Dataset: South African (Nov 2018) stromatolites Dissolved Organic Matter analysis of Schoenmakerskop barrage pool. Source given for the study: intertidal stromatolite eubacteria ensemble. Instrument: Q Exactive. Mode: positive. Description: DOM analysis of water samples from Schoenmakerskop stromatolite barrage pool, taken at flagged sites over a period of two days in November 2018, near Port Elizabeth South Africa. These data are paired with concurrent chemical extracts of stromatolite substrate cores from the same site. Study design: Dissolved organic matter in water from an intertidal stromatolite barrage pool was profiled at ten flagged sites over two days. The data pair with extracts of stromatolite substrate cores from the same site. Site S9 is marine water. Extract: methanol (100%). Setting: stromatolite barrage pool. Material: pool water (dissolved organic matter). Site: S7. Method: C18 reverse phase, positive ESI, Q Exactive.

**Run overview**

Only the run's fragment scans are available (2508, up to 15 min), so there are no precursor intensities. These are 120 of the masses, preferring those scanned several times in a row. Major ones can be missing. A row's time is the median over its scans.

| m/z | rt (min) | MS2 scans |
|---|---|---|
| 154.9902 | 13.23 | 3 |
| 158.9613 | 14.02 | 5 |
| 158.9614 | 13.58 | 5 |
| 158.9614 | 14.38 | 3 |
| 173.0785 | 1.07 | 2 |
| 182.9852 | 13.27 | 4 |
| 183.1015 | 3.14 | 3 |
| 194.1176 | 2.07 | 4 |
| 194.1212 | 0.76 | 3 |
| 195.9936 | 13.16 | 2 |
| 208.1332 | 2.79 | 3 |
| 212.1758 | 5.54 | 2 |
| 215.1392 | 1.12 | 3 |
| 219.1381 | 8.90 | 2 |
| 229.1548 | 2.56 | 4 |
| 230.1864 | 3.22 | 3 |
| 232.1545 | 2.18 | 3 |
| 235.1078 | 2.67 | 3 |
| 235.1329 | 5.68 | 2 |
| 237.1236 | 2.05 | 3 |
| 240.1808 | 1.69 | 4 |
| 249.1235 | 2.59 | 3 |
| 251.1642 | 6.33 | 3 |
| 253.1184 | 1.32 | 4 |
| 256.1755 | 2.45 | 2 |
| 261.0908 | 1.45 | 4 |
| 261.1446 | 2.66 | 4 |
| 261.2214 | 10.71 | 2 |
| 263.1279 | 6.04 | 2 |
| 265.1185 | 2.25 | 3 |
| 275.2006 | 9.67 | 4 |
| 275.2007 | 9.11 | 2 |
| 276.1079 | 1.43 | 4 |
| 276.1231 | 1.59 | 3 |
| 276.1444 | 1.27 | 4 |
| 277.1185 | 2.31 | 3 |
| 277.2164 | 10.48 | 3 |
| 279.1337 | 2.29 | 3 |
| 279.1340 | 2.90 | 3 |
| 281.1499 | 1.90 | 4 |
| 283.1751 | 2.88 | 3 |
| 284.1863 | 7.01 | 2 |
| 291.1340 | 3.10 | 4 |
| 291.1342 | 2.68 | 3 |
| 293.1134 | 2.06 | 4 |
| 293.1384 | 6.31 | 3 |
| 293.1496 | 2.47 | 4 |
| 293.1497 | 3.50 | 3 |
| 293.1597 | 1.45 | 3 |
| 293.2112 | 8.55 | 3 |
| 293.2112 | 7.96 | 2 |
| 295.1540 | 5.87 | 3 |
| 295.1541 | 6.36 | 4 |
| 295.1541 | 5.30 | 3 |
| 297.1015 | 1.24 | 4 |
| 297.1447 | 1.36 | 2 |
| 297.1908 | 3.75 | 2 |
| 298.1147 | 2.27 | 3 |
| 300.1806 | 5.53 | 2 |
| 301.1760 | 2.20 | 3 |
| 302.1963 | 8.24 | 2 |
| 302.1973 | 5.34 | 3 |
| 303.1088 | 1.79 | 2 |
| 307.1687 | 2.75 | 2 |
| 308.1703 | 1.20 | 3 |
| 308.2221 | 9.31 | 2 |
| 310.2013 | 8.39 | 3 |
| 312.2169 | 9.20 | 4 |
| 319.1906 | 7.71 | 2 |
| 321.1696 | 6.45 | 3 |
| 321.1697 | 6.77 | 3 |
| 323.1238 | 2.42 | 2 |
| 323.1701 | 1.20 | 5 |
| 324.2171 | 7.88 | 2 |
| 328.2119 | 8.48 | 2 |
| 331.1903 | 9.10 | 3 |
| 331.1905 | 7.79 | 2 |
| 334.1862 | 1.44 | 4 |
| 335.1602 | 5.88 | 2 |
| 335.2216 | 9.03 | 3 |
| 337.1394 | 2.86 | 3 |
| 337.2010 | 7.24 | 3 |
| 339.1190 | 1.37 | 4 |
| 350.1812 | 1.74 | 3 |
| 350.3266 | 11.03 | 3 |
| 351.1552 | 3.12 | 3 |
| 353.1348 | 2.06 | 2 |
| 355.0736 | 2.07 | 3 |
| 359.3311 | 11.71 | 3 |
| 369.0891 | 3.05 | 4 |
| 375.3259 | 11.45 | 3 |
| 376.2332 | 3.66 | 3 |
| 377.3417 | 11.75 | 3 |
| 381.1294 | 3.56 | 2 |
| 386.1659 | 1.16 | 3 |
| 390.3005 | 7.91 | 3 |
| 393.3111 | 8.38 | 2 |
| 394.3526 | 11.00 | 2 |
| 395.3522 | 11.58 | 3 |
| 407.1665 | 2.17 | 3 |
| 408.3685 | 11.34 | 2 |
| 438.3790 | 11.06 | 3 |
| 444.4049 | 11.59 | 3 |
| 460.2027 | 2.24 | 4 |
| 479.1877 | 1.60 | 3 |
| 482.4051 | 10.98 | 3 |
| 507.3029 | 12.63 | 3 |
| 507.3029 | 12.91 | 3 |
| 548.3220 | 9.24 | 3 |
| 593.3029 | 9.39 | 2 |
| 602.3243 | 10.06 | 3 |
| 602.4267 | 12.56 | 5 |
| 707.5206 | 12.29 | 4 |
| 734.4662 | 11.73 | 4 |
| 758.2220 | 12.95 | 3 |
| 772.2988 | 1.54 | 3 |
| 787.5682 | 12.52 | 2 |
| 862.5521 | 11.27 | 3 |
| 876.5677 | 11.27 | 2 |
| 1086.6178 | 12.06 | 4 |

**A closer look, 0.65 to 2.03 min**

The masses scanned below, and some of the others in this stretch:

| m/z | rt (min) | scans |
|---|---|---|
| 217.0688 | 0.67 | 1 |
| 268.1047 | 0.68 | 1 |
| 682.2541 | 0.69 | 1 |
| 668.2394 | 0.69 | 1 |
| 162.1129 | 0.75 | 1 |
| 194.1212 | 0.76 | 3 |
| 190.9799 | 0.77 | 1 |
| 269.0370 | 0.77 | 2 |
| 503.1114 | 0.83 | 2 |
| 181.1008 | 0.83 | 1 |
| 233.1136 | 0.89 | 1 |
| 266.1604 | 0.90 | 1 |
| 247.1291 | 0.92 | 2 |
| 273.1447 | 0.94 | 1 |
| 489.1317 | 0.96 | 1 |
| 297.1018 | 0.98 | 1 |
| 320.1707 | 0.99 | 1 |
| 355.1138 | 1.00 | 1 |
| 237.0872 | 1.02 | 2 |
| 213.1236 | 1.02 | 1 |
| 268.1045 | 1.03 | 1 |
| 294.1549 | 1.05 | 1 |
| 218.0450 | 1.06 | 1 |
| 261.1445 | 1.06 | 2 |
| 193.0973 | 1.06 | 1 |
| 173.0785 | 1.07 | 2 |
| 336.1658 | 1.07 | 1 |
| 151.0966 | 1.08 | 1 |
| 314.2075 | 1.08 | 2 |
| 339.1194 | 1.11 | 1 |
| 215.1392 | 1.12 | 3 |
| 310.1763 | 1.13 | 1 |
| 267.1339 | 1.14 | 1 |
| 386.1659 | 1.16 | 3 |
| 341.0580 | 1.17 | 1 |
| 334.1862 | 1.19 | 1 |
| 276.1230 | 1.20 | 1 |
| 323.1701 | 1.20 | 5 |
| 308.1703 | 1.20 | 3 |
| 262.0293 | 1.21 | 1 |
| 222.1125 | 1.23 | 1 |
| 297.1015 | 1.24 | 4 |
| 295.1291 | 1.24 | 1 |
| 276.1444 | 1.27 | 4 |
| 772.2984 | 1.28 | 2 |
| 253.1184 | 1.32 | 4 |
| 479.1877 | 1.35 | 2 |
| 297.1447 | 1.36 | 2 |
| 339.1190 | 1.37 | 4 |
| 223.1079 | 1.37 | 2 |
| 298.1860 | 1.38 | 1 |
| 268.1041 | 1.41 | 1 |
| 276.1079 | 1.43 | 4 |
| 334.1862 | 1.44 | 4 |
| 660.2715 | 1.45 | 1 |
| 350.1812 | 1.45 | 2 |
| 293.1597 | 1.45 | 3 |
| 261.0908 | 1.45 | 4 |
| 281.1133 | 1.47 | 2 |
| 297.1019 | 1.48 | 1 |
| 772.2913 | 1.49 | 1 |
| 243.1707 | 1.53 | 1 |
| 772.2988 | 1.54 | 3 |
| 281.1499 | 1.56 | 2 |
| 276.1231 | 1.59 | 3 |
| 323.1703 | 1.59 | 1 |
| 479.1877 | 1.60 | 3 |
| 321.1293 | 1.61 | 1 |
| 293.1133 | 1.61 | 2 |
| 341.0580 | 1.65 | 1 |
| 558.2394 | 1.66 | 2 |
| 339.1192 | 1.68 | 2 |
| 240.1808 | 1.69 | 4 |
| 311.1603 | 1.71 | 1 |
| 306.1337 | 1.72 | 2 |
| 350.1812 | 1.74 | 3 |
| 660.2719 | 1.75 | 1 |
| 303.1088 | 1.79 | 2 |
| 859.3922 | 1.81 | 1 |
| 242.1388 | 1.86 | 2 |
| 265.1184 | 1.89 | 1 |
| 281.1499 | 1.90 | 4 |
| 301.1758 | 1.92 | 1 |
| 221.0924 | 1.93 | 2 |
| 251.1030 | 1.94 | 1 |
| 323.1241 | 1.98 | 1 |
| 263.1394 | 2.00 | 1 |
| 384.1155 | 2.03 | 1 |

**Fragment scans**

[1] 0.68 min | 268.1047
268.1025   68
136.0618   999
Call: Losses from the precursor: C5H8O4 to 136.0618. Likely Adenosine, Nc1ncnc2c1ncn2C1OC(CO)C(O)C1O (C10H13N5O4, [M+H]+). Likely class: Purine nucleosides.
Structure candidates for C10H13N5O4 [M+H]+, most likely first: 0.71 Adenosine, Nc1ncnc2c1ncn2C1OC(CO)C(O)C1O; 0.29 none of these

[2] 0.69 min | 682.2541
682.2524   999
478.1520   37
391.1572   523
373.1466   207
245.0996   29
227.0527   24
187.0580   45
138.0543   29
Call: Candidate ion formulas, none certain: C26H45NNaO18+ 0.23. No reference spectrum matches.

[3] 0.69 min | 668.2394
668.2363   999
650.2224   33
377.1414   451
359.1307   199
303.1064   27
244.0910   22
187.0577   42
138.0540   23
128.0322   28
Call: Candidate ion formulas, none certain: C25H43NNaO18+ 0.12. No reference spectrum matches.

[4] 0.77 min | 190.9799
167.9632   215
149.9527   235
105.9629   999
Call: Likely inorganic or metal-containing ion.

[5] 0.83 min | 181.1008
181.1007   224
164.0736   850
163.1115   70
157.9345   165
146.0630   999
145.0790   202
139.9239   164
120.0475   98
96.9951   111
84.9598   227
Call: Losses from the precursor: NH3 to 164.0736, H2O + NH3 to 146.0630, 2 H2O to 145.0790. Best ion formula, uncertain: C6H17N2O2S+. This spectrum alone may not be enough to confirm it.

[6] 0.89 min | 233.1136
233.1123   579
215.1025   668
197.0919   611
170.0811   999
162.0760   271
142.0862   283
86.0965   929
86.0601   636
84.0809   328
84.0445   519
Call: Likely formula C9H16N2O5 ([M+H]+, ion C9H17N2O5+).

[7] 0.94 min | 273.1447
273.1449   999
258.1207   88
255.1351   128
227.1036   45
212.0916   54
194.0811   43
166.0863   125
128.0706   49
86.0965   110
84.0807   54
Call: Losses from the precursor: H2O to 255.1351, C2H6O to 227.1036. Ion formula C12H21N2O5+; adduct and structure open.

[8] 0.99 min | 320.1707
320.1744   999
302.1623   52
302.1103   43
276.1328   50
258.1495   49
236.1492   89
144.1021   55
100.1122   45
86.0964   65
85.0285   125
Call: Low-mass fragments fit 144.1021 C7H14NO2+, 100.1122 C6H14N+, 86.0964 C5H12N+, 85.0285 C4H5O2+. Possible markers: 86.0964 (leucine or isoleucine immonium). Candidate ion formulas, none certain: C14H26NO7+ 0.80. If right, neutral C14H25NO7, [M+H]+. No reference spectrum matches.

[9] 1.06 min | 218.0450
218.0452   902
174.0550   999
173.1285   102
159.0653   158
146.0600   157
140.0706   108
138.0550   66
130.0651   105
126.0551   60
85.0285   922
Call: Losses from the precursor: CO2 to 174.0550. Ion formula C11H8NO4+; adduct and structure open.

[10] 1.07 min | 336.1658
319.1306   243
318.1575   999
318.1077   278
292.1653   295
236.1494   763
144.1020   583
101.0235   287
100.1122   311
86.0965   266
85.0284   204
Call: Low-mass fragments fit 144.1020 C7H14NO2+, 101.0235 C4H5O3+, 100.1122 C6H14N+, 86.0965 C5H12N+, 85.0284 C4H5O2+. Possible markers: 86.0965 (leucine or isoleucine immonium). No formula scored well. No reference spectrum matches.

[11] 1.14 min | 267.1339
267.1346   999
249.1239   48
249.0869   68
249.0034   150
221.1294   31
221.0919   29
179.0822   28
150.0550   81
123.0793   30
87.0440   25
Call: Losses from the precursor: H2O to 249.1239, CH2O2 to 221.1294, C2H6O to 221.0919. Ion formula C13H19N2O4+; adduct and structure open.

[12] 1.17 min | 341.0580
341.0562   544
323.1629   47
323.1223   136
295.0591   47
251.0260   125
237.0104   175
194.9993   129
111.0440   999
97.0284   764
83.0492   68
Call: Losses from the precursor: C6H10O4 to 194.9993. Low-mass fragments fit 111.0440 C6H7O2+, 97.0284 C5H5O2+, 83.0492 C5H7O+. No formula scored well. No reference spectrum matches.

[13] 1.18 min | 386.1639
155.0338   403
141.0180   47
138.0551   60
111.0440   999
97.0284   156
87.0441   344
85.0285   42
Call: Likely formula C14H24O11 ([M+NH4]+, ion C14H28NO11+).

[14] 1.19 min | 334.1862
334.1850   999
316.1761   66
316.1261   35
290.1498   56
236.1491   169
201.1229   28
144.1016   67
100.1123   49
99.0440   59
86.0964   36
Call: Losses from the precursor: H2O to 316.1761. Low-mass fragments fit 144.1016 C7H14NO2+, 100.1123 C6H14N+, 99.0440 C5H7O2+, 86.0964 C5H12N+. Possible markers: 86.0964 (leucine or isoleucine immonium). Candidate ion formulas, none certain: C15H28NO7+ 0.90. If right, neutral C15H27NO7, [M+H]+. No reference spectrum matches.

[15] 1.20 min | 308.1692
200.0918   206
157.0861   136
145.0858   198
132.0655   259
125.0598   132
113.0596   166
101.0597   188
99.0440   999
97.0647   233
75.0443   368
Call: Likely formula C13H25NO7 ([M+H]+, ion C13H26NO7+).

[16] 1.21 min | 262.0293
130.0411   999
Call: [M+H]+ of C8H8FN3O4S; best candidate, uncertain: Emtricitabine carboxylic acid, Nc1nc(=O)n(C2CSC(C(=O)O)O2)cc1F. This scan alone may not settle the call.
Structure candidates for C8H8FN3O4S [M+H]+, most likely first: 0.56 Emtricitabine carboxylic acid, Nc1nc(=O)n(C2CSC(C(=O)O)O2)cc1F; 0.44 none of these

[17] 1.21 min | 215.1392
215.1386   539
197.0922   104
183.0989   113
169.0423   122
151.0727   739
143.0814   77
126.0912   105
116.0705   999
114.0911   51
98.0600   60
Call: Likely formula C10H18N2O3 ([M+H]+, ion C10H19N2O3+).
Structure candidates for C10H18N2O3 [M+H]+, most likely first: 0.08 1-[2-(propan-2-ylamino)acetyl]pyrrolidine-2-carboxylic acid, CC(C)NCC(=O)N1CCCC1C(=O)O; 0.05 Valylproline, CC(C)C(N)C(=O)N1CCCC1C(=O)O; 0.87 none of these

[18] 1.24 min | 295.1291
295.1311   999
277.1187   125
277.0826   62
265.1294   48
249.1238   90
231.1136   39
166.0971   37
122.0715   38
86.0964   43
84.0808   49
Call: Losses from the precursor: H2O to 277.1187, CH2O2 to 249.1238, CH2O2 + H2O to 231.1136. Low-mass fragments fit 166.0971 C8H12N3O+, 122.0715 C6H8N3+, 86.0964 C5H12N+, 84.0808 C5H10N+. Possible markers: 86.0964 (leucine or isoleucine immonium), 84.0808 (lysine or pipecolate immonium). No formula scored well. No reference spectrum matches.

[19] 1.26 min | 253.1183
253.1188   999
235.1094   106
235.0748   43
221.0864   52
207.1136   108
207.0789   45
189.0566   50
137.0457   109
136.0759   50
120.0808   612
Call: Losses from the precursor: CH2O2 to 207.1136. Likely formula C12H16N2O4 ([M+H]+, ion C12H17N2O4+).

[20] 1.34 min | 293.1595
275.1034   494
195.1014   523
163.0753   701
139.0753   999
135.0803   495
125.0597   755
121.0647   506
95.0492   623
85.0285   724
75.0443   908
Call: Low-mass fragments fit 85.0285 C4H5O2+, 75.0443 C3H7O2+. Candidate ion formulas, none certain: C13H25O7+ 0.85. If right, neutral C13H24O7, [M+H]+. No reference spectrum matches.

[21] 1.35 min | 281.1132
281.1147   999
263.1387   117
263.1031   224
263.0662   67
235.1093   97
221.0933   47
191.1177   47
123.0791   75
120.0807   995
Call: Losses from the precursor: H2O to 263.1031. Likely formula C13H16N2O5 ([M+H]+, ion C13H17N2O5+).

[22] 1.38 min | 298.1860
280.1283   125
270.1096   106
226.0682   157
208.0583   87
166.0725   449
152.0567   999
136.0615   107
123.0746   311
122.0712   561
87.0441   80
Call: Best ion formula, uncertain: C12H28NO7+. This spectrum alone may not be enough to confirm it.

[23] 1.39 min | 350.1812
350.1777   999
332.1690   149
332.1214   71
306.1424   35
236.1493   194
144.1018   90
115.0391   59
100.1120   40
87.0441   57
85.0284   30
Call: Low-mass fragments fit 144.1018 C7H14NO2+, 115.0391 C5H7O3+, 100.1120 C6H14N+, 87.0441 C4H7O2+, 85.0284 C4H5O2+. No formula scored well. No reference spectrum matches.

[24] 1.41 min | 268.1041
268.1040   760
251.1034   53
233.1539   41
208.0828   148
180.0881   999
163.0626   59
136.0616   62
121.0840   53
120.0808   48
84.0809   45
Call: Losses from the precursor: C2H4O2 to 208.0828. Best ion formula, uncertain: C10H14N5O4+. This spectrum alone may not be enough to confirm it.
Structure candidates for C10H13N5O4 [M+H]+, most likely first: 0.41 Adenosine, Nc1ncnc2c1ncn2C1OC(CO)C(O)C1O; 0.59 none of these

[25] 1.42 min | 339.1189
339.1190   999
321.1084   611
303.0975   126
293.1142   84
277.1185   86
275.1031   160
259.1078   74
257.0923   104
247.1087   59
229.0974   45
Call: Losses from the precursor: H2O to 321.1084, 2 H2O to 303.0975, CH2O2 to 293.1142, CH2O2 + H2O to 275.1031. Likely formula C15H18N2O7 ([M+H]+, ion C15H19N2O7+).

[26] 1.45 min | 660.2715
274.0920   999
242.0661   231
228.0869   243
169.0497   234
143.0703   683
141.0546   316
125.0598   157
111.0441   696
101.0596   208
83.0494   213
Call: Low-mass fragments fit 169.0497 C8H9O4+, 143.0703 C7H11O3+, 141.0546 C7H9O3+, 111.0441 C6H7O2+, 83.0494 C5H7O+. No formula scored well. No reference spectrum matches.

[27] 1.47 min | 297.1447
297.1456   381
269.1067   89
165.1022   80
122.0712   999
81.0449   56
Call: Likely formula C15H16N6O ([M+H]+, ion C15H17N6O+).

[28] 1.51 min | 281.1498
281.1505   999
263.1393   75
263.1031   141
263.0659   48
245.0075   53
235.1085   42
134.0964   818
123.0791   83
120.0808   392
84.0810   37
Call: Likely formula C14H20N2O4 ([M+H]+, ion C14H21N2O4+). Likely class: Carboxylic acids and derivatives.
Structure candidates for C14H20N2O4 [M+H]+, most likely first: 0.13 CNC(Cc1ccccc1)C(=O)NC(C(=O)O)C(C)O; 0.06 2-[[4-(dimethylamino)phenyl]methylamino]pentanedioic acid, CN(C)c1ccc(CNC(CCC(=O)O)C(=O)O)cc1; 0.81 none of these

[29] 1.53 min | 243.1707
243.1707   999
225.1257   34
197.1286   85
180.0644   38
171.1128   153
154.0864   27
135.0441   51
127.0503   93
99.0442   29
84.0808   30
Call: Losses from the precursor: C2H6O to 197.1286. Best ion formula, uncertain: C12H23N2O3+.

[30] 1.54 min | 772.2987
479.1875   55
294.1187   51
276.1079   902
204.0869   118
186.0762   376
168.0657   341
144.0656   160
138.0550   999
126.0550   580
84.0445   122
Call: Likely formula C30H49N3O20 ([M+H]+, ion C30H50N3O20+).
Structure candidates for C30H49N3O20 [M+H]+, most likely first: 0.47 CC(=O)NC1C(OC2C(CO)OC(O)C(NC(C)=O)C2OC(C)C(=O)O)OC(CO)C(OC2OC(CO)C(O)C(OC(C)C(=O)O)C2NC(C)=O)C1O; 0.04 CC(=O)NC1C(OC2C(CO)OC(OC3C(CO)OC(O)C(NC(C)=O)C3OC(C)C(=O)O)C(NC(C)=O)C2OC(C)C(=O)O)OC(CO)C(O)C1O (in silico); 0.49 none of these

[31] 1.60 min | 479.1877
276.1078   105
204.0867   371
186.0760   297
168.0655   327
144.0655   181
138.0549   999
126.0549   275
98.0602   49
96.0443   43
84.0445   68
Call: Losses from the precursor: C8H13NO5 to 276.1078. [M+H-H2O]+ of C19H32N2O13; probably (NAG)(NAM)-None, CC(=O)NC1C(OC2C(CO)OC(O)C(NC(C)=O)C2OC(C)C(=O)O)OC(CO)C(O)C1O or a near isomer.
Structure candidates, most likely first: 0.48 (NAG)(NAM)-None, CC(=O)NC1C(OC2C(CO)OC(O)C(NC(C)=O)C2OC(C)C(=O)O)OC(CO)C(O)C1O as [M+H-H2O]+; 0.07 (NAG)(anNAM)-None, CC(=O)NC1C(OC2C3COC(O3)C(NC(C)=O)C2OC(C)C(=O)O)OC(CO)C(O)C1O as [M+H]+; 0.07 beta-MurNAc-(1->4)-GlcpNAc, CC(=O)NC1C(O)OC(CO)C(OC2OC(CO)C(O)C(OC(C)C(=O)O)C2NC(C)=O)C1O as [M+H-H2O]+; 0.03 CC(=O)NC1C(OC(=O)C(C)OC2C(O)C(CO)OC(O)C2NC(C)=O)OC(CO)C(O)C1O as [M+H-H2O]+; 0.35 none of these

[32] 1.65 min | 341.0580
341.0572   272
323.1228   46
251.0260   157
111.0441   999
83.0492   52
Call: Low-mass fragments fit 111.0441 C6H7O2+, 83.0492 C5H7O+. No formula scored well. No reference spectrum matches.

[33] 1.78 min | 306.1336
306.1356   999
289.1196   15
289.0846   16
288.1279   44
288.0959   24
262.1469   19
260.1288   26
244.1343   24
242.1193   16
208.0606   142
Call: Losses from the precursor: CH2O2 to 260.1288. No formula scored well. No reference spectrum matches.

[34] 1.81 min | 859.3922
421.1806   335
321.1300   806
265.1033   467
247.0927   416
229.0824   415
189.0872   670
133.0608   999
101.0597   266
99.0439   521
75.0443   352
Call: Low-mass fragments fit 101.0597 C5H9O2+, 99.0439 C5H7O2+, 75.0443 C3H7O2+. No formula scored well. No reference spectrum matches.

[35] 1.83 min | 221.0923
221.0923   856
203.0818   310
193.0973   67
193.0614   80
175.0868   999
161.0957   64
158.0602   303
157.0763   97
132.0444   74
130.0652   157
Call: Losses from the precursor: H2O to 203.0818, CH2O2 to 175.0868. [M+H]+ of C11H12N2O3; best candidate, uncertain: Oxindolylalanine, NC(CC1C(=O)Nc2ccccc21)C(=O)O.
Structure candidates for C11H12N2O3 [M+H]+, most likely first: 0.60 Oxindolylalanine, NC(CC1C(=O)Nc2ccccc21)C(=O)O; 0.04 O=C(O)C1CC2c3ccccc3NOC2N1; 0.04 2-(3-amino-2-oxo-3,4-dihydro-1H-quinolin-4-yl)acetic acid, NC1C(=O)Nc2ccccc2C1CC(=O)O; 0.03 O=C(O)C1CC2(O)c3ccccc3NC2N1; 0.29 none of these

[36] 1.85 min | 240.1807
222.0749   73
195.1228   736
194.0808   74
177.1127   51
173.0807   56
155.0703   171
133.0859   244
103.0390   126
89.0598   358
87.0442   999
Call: Losses from the precursor: C2H7N to 195.1228. Likely formula C10H22O5 ([M+NH4]+, ion C10H26NO5+). Likely class: Organooxygen compounds.
Structure candidates for C10H22O5 [M+NH4]+, most likely first: 0.43 3,6,9,12-Tetraoxatetradecan-1-ol, CCOCCOCCOCCOCCO; 0.57 none of these

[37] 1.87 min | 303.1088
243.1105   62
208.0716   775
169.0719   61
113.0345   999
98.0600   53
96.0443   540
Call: Low-mass fragments fit 169.0719 C6H9N4O2+, 113.0345 C4H5N2O2+, 98.0600 C5H8NO+, 96.0443 C5H6NO+. Candidate ion formulas, none certain: C14H15N4O4+ 0.62. If right, neutral C14H14N4O4, [M+H]+. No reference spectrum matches.

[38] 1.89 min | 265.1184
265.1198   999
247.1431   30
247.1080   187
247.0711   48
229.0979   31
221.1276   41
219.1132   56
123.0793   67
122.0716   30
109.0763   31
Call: Losses from the precursor: H2O to 247.1080, 2 H2O to 229.0979, CO2 to 221.1276, CH2O2 to 219.1132. Low-mass fragments fit 122.0716 C6H8N3+, 109.0763 C6H9N2+. No formula scored well. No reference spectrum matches.

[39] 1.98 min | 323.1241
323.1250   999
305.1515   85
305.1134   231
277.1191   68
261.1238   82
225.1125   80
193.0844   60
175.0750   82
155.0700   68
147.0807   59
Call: Losses from the precursor: H2O to 305.1134, CH2O2 to 277.1191. Best ion formula, uncertain: C15H19N2O6+.
Structure candidates for C15H18N2O6 [M+H]+, most likely first: 0.18 O=C(O)C1=NC(C(=O)O)CC(C=CN2CCCCC2C(=O)O)=C1 (in silico); 0.82 none of these

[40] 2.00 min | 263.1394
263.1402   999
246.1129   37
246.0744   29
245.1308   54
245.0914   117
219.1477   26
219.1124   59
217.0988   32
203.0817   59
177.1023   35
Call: Losses from the precursor: NH3 to 246.1129. Best ion formula, uncertain: C14H19N2O3+.

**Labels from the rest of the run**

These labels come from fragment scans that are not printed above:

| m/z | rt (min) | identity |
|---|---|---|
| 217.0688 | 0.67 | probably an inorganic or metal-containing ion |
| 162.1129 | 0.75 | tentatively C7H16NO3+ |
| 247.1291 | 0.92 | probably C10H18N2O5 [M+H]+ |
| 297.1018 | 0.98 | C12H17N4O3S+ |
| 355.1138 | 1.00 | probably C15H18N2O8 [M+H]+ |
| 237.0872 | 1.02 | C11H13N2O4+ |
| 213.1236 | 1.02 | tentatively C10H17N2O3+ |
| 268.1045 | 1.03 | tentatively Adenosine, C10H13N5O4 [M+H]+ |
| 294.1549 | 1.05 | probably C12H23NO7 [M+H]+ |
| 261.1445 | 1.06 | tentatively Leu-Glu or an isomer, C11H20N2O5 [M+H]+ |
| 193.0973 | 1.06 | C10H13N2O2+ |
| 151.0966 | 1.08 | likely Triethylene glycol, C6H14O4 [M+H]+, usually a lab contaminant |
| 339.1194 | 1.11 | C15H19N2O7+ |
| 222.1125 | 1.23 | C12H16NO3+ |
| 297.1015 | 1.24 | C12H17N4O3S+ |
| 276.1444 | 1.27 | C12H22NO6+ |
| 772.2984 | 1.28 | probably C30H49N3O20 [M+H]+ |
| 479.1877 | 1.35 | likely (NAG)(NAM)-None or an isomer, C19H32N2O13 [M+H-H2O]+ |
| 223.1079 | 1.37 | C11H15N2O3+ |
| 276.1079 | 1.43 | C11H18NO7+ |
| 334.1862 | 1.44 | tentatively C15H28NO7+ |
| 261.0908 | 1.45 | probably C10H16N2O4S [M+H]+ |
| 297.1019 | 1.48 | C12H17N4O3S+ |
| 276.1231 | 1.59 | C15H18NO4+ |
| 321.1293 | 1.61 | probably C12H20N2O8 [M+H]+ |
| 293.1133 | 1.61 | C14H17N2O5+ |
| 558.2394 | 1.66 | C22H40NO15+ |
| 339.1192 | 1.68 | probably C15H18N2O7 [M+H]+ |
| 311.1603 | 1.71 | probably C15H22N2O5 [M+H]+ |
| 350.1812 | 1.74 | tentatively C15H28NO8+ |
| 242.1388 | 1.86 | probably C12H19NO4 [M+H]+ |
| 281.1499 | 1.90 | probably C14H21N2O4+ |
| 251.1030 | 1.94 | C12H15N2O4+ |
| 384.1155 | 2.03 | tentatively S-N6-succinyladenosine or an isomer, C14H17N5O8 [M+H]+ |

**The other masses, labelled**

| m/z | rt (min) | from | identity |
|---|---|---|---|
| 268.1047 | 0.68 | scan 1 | likely Adenosine, C10H13N5O4 [M+H]+ |
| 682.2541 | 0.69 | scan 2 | unknown |
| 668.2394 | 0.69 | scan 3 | unknown |
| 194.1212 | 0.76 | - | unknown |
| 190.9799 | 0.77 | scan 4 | probably an inorganic or metal-containing ion |
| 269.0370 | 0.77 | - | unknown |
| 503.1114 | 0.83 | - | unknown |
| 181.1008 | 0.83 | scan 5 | tentatively C6H17N2O2S+ |
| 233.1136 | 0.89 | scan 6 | probably C9H16N2O5 [M+H]+ |
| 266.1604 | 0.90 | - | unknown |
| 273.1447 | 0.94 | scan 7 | C12H21N2O5+ |
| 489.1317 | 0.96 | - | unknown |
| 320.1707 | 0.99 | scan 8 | unknown |
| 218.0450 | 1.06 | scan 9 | probably C11H8NO4+ |
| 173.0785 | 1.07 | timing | probably [M+Na]+ of the molecule that gives 151.0966 (likely Triethylene glycol), usually a lab contaminant |
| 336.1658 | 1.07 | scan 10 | unknown |
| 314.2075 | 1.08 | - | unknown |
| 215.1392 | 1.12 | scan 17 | probably C10H18N2O3 [M+H]+ |
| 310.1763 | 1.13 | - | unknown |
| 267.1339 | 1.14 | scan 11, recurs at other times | probably C13H19N2O4+ (perhaps background, or a peak's tail) |
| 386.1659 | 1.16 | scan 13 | probably C14H24O11 [M+NH4]+ |
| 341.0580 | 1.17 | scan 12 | unknown |
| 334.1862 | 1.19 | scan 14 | unknown |
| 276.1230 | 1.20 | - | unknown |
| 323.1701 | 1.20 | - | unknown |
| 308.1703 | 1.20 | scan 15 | probably C13H25NO7 [M+H]+ |
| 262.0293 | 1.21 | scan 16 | tentatively Emtricitabine carboxylic acid, C8H8FN3O4S [M+H]+ |
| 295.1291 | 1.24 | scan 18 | unknown |
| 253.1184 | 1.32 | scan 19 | probably C12H16N2O4 [M+H]+ |
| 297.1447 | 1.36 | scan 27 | probably C15H16N6O [M+H]+ |
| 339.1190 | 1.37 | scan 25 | probably C15H18N2O7 [M+H]+ |
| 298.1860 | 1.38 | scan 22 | tentatively C12H28NO7+ |
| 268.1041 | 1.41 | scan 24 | tentatively C10H14N5O4+ |
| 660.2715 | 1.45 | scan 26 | unknown |
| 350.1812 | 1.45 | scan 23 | unknown |
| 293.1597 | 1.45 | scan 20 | unknown |
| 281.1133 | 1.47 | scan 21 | probably C13H16N2O5 [M+H]+ |
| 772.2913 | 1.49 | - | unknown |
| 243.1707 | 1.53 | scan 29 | tentatively C12H23N2O3+ |
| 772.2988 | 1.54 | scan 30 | probably C30H49N3O20 [M+H]+ |
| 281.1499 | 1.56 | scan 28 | probably C14H20N2O4 [M+H]+ |
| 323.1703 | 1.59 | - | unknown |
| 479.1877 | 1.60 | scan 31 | likely (NAG)(NAM)-None or an isomer, C19H32N2O13 [M+H-H2O]+ |
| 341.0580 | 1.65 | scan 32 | unknown |
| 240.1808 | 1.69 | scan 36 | probably C10H22O5 [M+NH4]+ |
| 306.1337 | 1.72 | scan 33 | unknown |
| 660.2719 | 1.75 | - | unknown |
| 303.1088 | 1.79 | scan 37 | unknown |
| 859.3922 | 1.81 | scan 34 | unknown |
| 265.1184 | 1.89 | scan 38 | unknown |
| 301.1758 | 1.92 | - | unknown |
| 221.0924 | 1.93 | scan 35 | tentatively Oxindolylalanine, C11H12N2O3 [M+H]+ |
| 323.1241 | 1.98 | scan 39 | tentatively C15H19N2O6+ |
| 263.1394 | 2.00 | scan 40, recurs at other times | tentatively C14H19N2O3+ (perhaps background, or a peak's tail) |

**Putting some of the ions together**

- At 1.08 min, 2 masses probably come from one molecule, likely Triethylene glycol (C6H14O4), usually a lab contaminant: 151.0966 [M+H]+ and 173.0785 [M+Na]+.